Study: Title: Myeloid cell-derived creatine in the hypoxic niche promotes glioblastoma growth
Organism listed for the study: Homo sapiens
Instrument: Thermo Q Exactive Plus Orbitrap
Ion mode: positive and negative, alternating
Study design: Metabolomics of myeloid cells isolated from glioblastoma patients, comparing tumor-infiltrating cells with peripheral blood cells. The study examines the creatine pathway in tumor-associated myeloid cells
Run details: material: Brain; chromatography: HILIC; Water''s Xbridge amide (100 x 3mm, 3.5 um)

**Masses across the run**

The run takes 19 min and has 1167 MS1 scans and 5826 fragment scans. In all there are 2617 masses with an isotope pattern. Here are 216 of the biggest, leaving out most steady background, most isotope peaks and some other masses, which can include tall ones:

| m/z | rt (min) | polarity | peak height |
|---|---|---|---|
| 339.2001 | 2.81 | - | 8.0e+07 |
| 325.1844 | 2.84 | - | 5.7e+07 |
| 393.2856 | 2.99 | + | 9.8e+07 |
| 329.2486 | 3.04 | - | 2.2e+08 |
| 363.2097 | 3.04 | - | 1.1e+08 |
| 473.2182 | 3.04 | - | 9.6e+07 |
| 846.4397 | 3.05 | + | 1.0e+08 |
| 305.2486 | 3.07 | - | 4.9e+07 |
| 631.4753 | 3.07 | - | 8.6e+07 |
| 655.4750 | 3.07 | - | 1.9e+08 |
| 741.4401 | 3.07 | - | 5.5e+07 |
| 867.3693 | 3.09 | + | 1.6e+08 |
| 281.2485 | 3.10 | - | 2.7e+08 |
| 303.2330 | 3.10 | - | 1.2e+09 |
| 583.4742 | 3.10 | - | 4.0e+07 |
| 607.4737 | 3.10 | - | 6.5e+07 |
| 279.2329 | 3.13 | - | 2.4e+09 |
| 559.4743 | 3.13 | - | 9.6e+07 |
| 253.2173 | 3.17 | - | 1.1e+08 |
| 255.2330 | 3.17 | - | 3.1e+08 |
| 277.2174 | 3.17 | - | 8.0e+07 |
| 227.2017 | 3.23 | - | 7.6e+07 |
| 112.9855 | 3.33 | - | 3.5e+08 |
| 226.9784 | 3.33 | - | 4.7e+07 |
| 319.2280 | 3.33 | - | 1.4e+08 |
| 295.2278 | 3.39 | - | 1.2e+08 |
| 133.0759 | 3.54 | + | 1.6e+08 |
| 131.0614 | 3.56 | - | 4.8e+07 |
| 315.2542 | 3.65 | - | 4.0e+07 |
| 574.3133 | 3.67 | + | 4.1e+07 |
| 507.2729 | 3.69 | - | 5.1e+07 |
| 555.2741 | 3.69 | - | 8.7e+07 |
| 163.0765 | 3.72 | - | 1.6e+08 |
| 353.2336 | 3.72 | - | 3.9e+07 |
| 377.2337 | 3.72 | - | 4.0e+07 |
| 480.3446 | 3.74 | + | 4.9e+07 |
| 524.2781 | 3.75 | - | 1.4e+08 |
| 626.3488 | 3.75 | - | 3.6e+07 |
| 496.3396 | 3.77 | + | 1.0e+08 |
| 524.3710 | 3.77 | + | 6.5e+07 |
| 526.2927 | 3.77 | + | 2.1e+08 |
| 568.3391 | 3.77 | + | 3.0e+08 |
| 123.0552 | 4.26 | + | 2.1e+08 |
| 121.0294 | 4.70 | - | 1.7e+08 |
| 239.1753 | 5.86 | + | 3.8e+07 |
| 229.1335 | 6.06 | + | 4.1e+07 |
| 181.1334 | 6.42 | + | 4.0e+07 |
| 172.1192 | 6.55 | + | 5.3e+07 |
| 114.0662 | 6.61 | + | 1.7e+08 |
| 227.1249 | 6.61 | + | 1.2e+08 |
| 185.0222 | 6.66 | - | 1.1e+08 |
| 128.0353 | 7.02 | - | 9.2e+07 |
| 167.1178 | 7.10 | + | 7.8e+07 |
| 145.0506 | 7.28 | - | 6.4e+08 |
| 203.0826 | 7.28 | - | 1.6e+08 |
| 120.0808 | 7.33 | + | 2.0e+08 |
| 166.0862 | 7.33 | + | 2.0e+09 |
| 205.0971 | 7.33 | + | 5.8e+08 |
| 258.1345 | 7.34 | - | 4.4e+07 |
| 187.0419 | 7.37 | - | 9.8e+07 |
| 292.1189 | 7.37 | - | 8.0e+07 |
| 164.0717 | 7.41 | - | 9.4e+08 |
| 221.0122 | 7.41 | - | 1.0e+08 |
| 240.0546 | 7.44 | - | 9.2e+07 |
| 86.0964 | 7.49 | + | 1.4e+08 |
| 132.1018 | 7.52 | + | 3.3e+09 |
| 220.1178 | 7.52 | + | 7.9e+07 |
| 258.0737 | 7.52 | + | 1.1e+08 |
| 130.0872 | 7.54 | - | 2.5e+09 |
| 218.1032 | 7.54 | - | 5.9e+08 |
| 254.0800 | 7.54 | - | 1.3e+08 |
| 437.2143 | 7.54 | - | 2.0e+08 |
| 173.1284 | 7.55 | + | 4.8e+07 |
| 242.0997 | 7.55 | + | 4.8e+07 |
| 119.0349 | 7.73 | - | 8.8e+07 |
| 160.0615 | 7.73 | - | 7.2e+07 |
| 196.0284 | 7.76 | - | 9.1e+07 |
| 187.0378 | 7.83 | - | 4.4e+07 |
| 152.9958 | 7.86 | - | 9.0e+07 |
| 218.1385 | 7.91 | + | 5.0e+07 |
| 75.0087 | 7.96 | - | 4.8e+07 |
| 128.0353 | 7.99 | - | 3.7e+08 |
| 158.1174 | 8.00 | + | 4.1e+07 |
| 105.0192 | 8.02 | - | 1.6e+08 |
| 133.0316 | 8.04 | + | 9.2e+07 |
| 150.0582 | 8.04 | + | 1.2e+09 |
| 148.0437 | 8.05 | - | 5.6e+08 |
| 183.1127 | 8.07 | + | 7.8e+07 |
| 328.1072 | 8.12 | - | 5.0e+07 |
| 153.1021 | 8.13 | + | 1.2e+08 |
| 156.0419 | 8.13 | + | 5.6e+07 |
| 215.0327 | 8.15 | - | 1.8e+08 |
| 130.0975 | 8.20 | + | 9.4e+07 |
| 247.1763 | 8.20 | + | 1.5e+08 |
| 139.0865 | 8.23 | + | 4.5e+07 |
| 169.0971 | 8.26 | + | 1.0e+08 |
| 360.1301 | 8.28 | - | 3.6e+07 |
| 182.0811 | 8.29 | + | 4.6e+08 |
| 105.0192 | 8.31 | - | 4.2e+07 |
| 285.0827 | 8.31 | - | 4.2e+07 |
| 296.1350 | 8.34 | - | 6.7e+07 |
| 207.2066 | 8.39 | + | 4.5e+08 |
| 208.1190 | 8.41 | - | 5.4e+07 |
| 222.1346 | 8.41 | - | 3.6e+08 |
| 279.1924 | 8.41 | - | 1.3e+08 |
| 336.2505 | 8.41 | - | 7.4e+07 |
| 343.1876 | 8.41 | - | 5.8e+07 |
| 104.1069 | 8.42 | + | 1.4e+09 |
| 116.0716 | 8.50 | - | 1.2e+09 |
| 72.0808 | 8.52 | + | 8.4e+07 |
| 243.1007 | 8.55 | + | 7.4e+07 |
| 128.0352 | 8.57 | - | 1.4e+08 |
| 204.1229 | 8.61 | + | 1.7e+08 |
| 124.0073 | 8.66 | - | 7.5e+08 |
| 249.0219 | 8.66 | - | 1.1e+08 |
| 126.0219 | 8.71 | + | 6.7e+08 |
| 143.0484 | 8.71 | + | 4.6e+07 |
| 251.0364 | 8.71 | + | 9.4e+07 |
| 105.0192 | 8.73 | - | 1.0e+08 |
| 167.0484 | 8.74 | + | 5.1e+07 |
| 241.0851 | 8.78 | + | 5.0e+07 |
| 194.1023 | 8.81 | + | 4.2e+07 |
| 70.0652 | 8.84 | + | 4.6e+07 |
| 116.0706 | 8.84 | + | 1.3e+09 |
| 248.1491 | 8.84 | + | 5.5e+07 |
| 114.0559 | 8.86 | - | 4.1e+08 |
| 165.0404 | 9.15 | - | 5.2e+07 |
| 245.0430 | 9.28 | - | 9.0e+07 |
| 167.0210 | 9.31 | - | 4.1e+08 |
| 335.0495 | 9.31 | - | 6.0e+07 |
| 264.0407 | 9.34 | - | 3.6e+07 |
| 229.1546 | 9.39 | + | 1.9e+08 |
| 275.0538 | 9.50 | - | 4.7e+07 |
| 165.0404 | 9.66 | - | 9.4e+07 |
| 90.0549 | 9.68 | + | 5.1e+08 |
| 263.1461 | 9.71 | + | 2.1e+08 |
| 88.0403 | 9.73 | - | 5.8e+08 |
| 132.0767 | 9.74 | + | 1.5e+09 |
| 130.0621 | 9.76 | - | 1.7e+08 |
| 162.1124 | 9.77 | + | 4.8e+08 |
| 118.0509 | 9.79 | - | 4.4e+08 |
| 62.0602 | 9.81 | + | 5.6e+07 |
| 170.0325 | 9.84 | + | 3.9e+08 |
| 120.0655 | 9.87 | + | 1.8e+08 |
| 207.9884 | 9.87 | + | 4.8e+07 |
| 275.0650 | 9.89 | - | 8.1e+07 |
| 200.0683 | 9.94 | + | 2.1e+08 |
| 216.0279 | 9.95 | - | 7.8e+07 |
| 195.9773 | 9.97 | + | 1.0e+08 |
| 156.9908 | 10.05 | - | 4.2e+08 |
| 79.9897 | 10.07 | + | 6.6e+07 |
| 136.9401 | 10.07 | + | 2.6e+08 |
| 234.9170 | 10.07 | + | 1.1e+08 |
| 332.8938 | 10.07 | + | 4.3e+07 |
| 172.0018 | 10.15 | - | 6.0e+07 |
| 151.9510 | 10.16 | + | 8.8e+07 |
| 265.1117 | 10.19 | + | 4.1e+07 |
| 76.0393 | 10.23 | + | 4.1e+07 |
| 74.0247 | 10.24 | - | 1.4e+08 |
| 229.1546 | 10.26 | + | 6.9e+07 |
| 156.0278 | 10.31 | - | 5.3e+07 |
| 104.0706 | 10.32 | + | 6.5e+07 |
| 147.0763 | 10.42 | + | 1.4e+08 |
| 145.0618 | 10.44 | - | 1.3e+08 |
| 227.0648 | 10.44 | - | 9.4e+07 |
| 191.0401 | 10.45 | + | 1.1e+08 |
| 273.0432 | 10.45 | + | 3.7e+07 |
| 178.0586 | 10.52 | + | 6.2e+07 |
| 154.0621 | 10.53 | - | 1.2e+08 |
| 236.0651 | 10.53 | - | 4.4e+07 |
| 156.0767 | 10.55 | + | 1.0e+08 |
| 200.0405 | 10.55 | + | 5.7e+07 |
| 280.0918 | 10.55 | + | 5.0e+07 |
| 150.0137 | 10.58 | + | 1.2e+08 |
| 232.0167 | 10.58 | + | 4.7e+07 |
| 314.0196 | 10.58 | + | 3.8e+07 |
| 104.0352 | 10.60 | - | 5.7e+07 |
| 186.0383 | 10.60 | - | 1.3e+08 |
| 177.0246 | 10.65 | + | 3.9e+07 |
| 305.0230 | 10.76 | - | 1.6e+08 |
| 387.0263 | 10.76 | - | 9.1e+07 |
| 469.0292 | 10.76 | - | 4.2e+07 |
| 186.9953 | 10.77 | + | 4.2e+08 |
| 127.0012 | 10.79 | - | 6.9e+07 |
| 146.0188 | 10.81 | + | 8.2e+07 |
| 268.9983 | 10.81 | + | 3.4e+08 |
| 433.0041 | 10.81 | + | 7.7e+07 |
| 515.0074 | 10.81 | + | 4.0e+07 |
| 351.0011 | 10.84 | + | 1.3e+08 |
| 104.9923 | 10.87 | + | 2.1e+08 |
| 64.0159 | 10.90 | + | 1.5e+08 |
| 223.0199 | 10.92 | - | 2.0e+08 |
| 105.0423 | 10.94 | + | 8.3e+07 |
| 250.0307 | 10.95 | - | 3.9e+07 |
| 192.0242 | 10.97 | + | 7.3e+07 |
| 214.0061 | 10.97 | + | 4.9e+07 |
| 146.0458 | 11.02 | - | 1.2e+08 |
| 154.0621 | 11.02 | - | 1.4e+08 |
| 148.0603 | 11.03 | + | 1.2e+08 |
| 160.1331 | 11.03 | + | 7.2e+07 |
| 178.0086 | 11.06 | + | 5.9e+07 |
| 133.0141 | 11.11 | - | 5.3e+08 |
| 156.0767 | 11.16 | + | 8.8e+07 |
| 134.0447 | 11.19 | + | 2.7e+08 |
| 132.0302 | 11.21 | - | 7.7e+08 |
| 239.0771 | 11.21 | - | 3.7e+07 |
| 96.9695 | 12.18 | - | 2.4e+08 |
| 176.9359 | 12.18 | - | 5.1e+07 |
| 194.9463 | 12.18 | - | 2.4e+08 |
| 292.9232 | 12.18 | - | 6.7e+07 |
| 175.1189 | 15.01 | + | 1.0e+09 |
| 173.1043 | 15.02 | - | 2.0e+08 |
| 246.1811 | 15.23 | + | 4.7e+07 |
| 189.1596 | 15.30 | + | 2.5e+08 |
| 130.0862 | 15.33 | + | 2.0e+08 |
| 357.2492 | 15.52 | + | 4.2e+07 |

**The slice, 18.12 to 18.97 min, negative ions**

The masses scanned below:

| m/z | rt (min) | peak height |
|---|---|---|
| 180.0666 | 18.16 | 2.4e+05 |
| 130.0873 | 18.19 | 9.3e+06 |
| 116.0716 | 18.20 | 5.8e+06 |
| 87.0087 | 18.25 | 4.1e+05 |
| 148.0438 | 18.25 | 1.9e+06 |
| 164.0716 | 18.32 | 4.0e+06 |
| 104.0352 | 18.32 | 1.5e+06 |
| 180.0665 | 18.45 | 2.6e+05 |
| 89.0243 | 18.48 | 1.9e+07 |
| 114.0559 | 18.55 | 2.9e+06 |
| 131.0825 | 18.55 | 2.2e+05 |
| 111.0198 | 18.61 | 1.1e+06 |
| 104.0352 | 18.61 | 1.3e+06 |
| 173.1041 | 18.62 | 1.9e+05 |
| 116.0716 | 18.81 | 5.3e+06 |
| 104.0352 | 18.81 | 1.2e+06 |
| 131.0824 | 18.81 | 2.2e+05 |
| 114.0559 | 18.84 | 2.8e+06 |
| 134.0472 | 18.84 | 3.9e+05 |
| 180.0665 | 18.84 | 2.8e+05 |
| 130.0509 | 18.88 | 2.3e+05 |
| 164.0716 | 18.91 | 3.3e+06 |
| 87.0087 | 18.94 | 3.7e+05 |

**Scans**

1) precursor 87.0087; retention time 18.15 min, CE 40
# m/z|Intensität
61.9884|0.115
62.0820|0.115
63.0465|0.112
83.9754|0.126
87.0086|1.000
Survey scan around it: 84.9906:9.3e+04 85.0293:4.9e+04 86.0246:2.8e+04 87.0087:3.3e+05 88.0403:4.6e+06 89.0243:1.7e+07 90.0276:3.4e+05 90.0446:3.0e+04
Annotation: Tentative composition C3H3O3-.

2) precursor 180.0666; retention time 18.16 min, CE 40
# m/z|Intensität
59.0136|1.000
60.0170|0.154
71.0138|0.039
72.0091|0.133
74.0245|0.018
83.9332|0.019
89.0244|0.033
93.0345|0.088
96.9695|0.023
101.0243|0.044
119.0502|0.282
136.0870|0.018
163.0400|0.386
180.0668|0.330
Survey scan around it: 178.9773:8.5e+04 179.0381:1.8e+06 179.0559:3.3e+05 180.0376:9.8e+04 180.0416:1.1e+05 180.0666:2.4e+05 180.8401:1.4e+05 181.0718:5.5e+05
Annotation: Precursor loses NH3 to 163.0400. By mass alone: 93.0345 C6H5O-, 72.0091 C2H2NO2-, 59.0136 C2H3O2-. No formula scored well. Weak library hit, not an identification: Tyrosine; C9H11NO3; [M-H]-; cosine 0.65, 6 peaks. The spectrum may be mixed.

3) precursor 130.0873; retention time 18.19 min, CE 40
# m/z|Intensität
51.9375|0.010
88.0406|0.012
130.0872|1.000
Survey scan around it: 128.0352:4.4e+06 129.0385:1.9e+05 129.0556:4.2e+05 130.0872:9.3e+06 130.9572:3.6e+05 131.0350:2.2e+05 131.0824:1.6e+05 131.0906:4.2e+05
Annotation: Ion formula C6H12NO2-; adduct and structure open. This scan alone may not settle the call. Estimated probability 0.96.
Peak assignments: 88.0406 = C3H6NO2- (C3H6 lost) | 130.0872 = C6H12NO2- (precursor)

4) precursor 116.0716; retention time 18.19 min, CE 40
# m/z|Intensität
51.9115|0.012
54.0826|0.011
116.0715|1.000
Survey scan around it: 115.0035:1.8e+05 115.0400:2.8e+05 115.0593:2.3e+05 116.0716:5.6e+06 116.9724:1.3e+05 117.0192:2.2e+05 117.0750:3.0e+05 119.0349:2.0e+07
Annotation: Ion formula C5H10NO2-; adduct and structure open. This scan alone may not settle the call.

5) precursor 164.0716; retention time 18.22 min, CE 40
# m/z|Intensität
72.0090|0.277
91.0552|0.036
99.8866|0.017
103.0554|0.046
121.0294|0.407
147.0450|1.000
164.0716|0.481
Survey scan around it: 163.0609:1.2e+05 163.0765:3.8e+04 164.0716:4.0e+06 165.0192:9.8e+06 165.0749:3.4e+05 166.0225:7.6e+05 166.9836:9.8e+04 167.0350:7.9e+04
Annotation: Tentatively Phenylalanine, NC(Cc1ccccc1)C(=O)O (C9H11NO2, [M-H]-). Estimated probability 0.54.
Peak assignments: 72.0090 = C2H2NO2- (C7H8 lost) | 103.0554 = C8H7- (CH3NO2 lost) | 121.0294 = C7H5O2- (C2H5N lost) | 147.0450 = C9H7O2- (NH3 lost) | 164.0716 = C9H10NO2- (precursor)
Chance of each structure for C9H11NO2 [M-H]-: Phenylalanine, NC(Cc1ccccc1)C(=O)O 0.54 | not listed 0.46

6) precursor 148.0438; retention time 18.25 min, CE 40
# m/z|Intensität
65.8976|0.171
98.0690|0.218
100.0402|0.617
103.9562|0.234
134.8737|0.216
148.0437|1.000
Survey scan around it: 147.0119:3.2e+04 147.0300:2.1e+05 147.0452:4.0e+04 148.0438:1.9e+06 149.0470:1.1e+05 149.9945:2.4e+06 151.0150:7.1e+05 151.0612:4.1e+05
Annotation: C5H10NO2S-; most likely C5H11NO2S as [M-H]-. No structure assigned.

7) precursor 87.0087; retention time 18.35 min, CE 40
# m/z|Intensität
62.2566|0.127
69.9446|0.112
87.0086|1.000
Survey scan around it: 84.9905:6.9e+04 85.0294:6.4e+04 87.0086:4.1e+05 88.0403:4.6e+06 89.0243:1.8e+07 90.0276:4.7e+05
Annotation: Ion formula C3H3O3-; adduct and structure open. This ion alone may not settle the call.

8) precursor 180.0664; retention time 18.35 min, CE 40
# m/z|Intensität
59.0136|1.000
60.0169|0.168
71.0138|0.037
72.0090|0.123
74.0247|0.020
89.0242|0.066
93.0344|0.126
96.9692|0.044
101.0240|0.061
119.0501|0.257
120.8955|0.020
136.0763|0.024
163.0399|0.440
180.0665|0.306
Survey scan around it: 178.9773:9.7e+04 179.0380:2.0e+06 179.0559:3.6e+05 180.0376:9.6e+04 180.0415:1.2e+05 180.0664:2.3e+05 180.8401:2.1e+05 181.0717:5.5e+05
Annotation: Precursor loses NH3 to 163.0399. By mass alone: 101.0240 C4H5O3-, 93.0344 C6H5O-, 72.0090 C2H2NO2-, 59.0136 C2H3O2-. No formula scored well. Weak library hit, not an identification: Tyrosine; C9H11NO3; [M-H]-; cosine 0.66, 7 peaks. The spectrum may be mixed.

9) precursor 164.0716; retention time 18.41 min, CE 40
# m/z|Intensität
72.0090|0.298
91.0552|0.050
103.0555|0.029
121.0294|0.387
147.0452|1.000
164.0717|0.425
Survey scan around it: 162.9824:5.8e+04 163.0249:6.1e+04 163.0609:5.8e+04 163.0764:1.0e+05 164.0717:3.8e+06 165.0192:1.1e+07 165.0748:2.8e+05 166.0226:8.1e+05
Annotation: Tentatively Phenylalanine, NC(Cc1ccccc1)C(=O)O (C9H11NO2, [M-H]-). Estimated probability 0.54.
Peak assignments: 72.0090 = C2H2NO2- (C7H8 lost) | 91.0552 = C7H7- (C2H3NO2 lost) | 121.0294 = C7H5O2- (C2H5N lost) | 147.0452 = C9H7O2- (NH3 lost) | 164.0717 = C9H10NO2- (precursor)
Chance of each structure for C9H11NO2 [M-H]-: Phenylalanine, NC(Cc1ccccc1)C(=O)O 0.54 | not listed 0.46

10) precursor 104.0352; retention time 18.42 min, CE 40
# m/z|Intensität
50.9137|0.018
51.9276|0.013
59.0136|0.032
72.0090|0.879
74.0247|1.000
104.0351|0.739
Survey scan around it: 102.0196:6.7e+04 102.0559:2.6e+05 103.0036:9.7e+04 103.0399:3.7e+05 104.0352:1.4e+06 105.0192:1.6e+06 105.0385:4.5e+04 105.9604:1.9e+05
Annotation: [M-H]- of C3H7NO3; a weak lead is SERINE, NC(CO)C(=O)O or something close to it. Estimated probability 0.62. Class: Carboxylic acids and derivatives.
Peak assignments: 72.0090 = C2H2NO2- (CH4O lost) | 74.0247 = C2H4NO2- (CH2O lost) | 104.0351 = C3H6NO3- (precursor)
Chance of each structure for C3H7NO3 [M-H]-: SERINE, NC(CO)C(=O)O 0.44 | not listed 0.56

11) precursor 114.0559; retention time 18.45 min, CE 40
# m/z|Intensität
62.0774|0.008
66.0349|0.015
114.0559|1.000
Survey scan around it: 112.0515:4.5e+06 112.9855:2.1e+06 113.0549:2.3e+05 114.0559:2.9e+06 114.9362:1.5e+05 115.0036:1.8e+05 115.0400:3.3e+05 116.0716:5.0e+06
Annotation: C5H8NO2-; most likely C5H9NO2 as [M-H]-. No structure assigned. This scan alone may not settle the call. Estimated probability 0.82.
Peak assignments: 66.0349 = C4H4N- (CH4O2 lost) | 114.0559 = C5H8NO2- (precursor)

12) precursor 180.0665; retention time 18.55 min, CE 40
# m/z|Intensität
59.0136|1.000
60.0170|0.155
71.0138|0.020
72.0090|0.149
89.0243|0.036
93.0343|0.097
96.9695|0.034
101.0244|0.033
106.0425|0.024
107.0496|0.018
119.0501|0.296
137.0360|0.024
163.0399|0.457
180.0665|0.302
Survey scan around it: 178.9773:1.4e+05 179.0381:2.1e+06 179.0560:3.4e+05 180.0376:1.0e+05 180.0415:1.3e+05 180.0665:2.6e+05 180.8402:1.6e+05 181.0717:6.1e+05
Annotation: Precursor loses NH3 to 163.0399. By mass alone: 93.0343 C6H5O-, 72.0090 C2H2NO2-, 59.0136 C2H3O2-. No formula scored well. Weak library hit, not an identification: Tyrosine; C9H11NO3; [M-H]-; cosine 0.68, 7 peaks. The spectrum may be mixed.

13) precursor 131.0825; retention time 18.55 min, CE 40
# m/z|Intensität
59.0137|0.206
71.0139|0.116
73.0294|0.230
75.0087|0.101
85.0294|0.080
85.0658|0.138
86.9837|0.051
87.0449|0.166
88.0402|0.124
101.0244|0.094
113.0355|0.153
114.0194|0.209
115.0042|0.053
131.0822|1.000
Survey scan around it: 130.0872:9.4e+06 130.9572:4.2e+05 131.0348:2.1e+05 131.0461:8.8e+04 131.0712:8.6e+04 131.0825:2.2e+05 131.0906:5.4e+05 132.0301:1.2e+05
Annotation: By mass alone: 88.0402 C3H6NO2-, 87.0449 C4H7O2-, 85.0658 C5H9O-, 85.0294 C4H5O2-, 73.0294 C3H5O2-, 71.0139 C3H3O2-, 59.0137 C2H3O2-. No formula scored well. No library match. The spectrum may be mixed.

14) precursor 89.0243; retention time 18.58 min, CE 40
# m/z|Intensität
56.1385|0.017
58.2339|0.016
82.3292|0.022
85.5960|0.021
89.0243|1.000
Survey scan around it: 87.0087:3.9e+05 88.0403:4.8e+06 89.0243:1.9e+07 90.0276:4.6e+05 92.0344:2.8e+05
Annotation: Ion formula C3H5O3-; adduct and structure open. This scan alone may not settle the call.

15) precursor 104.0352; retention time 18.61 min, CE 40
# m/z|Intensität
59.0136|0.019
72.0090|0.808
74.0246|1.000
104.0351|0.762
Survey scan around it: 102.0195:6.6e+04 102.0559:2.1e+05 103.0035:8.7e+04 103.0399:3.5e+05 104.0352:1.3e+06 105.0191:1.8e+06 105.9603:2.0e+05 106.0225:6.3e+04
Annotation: [M-H]- of C3H7NO3; a weak lead is SERINE, NC(CO)C(=O)O or something close to it. Estimated probability 0.62. Class: Carboxylic acids and derivatives.
Peak assignments: 72.0090 = C2H2NO2- (CH4O lost) | 74.0246 = C2H4NO2- (CH2O lost) | 104.0351 = C3H6NO3- (precursor)
Chance of each structure for C3H7NO3 [M-H]-: SERINE, NC(CO)C(=O)O 0.44 | not listed 0.56

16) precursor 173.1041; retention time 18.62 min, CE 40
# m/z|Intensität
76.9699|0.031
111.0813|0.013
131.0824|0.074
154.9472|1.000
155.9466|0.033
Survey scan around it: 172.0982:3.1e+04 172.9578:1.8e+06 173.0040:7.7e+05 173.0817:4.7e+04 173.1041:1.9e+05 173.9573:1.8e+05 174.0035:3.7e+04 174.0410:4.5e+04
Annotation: C6H13N4O2-; most likely C6H14N4O2 as [M-H]-. No structure assigned. Some main peaks are unassigned, so the spectrum may be mixed. The spectrum may be mixed.

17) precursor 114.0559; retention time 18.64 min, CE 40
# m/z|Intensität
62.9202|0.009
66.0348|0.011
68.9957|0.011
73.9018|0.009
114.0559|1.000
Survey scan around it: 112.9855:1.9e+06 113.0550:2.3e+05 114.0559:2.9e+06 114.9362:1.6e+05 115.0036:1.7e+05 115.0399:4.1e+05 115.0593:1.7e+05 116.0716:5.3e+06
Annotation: Tentative composition C5H8NO2-.

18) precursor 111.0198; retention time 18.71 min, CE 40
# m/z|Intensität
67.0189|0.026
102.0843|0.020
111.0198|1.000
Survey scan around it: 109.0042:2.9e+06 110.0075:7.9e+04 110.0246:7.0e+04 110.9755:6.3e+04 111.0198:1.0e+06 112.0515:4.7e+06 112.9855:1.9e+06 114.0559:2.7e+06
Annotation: Ion formula C4H3N2O2-; adduct and structure open. This scan alone may not settle the call.

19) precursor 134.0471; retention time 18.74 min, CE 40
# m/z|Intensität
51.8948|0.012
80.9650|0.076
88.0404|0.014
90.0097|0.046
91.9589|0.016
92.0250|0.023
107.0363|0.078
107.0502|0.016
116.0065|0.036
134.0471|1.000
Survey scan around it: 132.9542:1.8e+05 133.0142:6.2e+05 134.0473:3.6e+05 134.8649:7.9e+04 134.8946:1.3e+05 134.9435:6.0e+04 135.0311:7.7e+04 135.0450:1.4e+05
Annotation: Ion formula C5H4N5-; adduct and structure open.

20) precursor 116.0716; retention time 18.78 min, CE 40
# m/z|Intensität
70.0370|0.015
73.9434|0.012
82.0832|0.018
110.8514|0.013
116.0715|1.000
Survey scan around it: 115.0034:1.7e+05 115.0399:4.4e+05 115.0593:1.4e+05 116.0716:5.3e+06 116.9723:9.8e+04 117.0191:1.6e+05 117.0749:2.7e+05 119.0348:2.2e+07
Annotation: Tentative composition C5H10NO2-.

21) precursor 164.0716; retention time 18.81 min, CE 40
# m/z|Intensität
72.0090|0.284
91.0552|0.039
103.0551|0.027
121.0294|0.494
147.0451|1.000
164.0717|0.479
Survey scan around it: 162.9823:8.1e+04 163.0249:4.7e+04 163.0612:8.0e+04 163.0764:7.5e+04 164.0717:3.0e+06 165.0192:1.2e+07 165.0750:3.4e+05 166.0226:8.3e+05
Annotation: Tentatively Phenylalanine, NC(Cc1ccccc1)C(=O)O (C9H11NO2, [M-H]-). Estimated probability 0.54.
Peak assignments: 72.0090 = C2H2NO2- (C7H8 lost) | 121.0294 = C7H5O2- (C2H5N lost) | 147.0451 = C9H7O2- (NH3 lost) | 164.0717 = C9H10NO2- (precursor)
Chance of each structure for C9H11NO2 [M-H]-: Phenylalanine, NC(Cc1ccccc1)C(=O)O 0.54 | not listed 0.46

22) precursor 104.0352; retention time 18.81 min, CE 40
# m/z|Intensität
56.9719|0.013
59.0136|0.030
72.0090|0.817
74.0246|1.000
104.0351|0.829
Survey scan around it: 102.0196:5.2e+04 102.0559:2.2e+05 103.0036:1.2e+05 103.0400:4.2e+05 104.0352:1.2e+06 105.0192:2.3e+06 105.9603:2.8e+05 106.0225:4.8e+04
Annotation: [M-H]- of C3H7NO3; a weak lead is SERINE, NC(CO)C(=O)O or something close to it. Estimated probability 0.62. Class: Carboxylic acids and derivatives.
Peak assignments: 72.0090 = C2H2NO2- (CH4O lost) | 74.0246 = C2H4NO2- (CH2O lost) | 104.0351 = C3H6NO3- (precursor)
Chance of each structure for C3H7NO3 [M-H]-: SERINE, NC(CO)C(=O)O 0.44 | not listed 0.56

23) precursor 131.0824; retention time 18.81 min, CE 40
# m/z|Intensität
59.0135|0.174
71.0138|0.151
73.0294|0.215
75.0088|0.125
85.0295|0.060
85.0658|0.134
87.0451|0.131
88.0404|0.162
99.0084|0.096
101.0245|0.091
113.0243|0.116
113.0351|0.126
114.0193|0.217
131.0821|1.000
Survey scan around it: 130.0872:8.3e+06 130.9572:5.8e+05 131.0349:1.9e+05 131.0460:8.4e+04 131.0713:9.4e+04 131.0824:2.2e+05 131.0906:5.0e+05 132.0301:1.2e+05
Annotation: By mass alone: 88.0404 C3H6NO2-, 87.0451 C4H7O2-, 85.0658 C5H9O-, 85.0295 C4H5O2-, 73.0294 C3H5O2-, 71.0138 C3H3O2-, 59.0135 C2H3O2-. No formula scored well. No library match. The spectrum may be mixed.

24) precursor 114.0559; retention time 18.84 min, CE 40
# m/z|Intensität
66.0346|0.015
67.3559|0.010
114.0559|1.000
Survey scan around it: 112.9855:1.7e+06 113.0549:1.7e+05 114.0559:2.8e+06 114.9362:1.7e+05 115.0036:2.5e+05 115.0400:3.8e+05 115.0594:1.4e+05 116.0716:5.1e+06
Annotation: C5H8NO2-; most likely C5H9NO2 as [M-H]-. No structure assigned. This scan alone may not settle the call. Estimated probability 0.83.
Peak assignments: 66.0346 = C4H4N- (CH4O2 lost) | 114.0559 = C5H8NO2- (precursor)

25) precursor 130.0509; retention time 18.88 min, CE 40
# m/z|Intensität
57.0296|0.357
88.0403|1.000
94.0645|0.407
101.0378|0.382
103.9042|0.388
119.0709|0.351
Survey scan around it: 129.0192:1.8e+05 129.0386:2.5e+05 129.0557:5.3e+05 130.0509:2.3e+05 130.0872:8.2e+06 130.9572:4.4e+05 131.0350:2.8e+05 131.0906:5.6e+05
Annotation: Tentatively N-acetylalanine, CC(=O)NC(C)C(=O)O (C5H9NO3, [M-H]-). The spectrum may be mixed.

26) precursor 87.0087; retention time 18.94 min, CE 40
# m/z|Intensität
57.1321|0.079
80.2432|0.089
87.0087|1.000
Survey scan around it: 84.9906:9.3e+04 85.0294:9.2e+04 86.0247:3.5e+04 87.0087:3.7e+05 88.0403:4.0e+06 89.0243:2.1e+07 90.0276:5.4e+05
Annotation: Ion formula C3H3O3-; adduct and structure open. This ion alone may not settle the call.

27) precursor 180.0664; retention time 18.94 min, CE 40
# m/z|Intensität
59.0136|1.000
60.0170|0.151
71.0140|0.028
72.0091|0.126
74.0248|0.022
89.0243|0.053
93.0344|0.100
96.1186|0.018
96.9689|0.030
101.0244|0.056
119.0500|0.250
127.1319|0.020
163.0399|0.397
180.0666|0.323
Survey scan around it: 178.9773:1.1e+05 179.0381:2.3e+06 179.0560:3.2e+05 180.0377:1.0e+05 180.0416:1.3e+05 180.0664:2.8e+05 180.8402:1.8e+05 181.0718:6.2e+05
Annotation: Precursor loses NH3 to 163.0399. By mass alone: 101.0244 C4H5O3-, 93.0344 C6H5O-, 72.0091 C2H2NO2-, 59.0136 C2H3O2-. No formula scored well. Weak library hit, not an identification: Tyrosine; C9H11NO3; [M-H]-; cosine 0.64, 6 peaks. The spectrum may be mixed.

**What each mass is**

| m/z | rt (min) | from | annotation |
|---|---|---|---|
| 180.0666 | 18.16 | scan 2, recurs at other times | unassigned (perhaps background, or a peak's tail) |
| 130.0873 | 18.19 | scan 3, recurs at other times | probably C6H12NO2- (perhaps background, or a peak's tail) |
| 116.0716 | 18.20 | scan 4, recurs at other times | probably C5H10NO2- (perhaps background, or a peak's tail) |
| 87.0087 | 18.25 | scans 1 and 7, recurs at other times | tentatively C3H3O3- (perhaps background, or a peak's tail) |
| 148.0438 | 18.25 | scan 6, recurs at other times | probably C5H11NO2S [M-H]- (perhaps background, or a peak's tail) |
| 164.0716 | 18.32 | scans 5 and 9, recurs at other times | tentatively Phenylalanine, C9H11NO2 [M-H]- (perhaps background, or a peak's tail) |
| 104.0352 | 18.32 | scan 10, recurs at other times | tentatively SERINE or an isomer, C3H7NO3 [M-H]- (perhaps background, or a peak's tail) |
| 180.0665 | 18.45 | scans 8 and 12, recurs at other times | unassigned (perhaps background, or a peak's tail) |
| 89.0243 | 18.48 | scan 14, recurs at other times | probably C3H5O3- (perhaps background, or a peak's tail) |
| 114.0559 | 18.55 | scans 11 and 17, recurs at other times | probably C5H9NO2 [M-H]- (perhaps background, or a peak's tail) |
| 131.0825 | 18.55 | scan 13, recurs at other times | unassigned (perhaps background, or a peak's tail) |
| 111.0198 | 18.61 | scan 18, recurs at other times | probably C4H3N2O2- (perhaps background, or a peak's tail) |
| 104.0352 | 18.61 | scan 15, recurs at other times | tentatively SERINE or an isomer, C3H7NO3 [M-H]- (perhaps background, or a peak's tail) |
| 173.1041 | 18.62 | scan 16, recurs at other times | probably C6H14N4O2 [M-H]- (the spectrum may be mixed) (perhaps background, or a peak's tail) |
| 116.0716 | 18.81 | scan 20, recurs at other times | tentatively C5H10NO2- (perhaps background, or a peak's tail) |
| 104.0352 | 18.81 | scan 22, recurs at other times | tentatively SERINE or an isomer, C3H7NO3 [M-H]- (perhaps background, or a peak's tail) |
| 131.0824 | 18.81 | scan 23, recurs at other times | unassigned (perhaps background, or a peak's tail) |
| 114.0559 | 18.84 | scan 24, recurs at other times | probably C5H9NO2 [M-H]- (perhaps background, or a peak's tail) |
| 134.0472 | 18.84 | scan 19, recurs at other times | probably C5H4N5- (perhaps background, or a peak's tail) |
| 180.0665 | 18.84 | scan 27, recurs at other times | unassigned (perhaps background, or a peak's tail) |
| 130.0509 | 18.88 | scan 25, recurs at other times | tentatively N-acetylalanine, C5H9NO3 [M-H]- (the spectrum may be mixed) (perhaps background, or a peak's tail) |
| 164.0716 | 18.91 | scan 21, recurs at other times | tentatively Phenylalanine, C9H11NO2 [M-H]- (perhaps background, or a peak's tail) |
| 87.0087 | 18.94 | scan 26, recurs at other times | probably C3H3O3- (perhaps background, or a peak's tail) |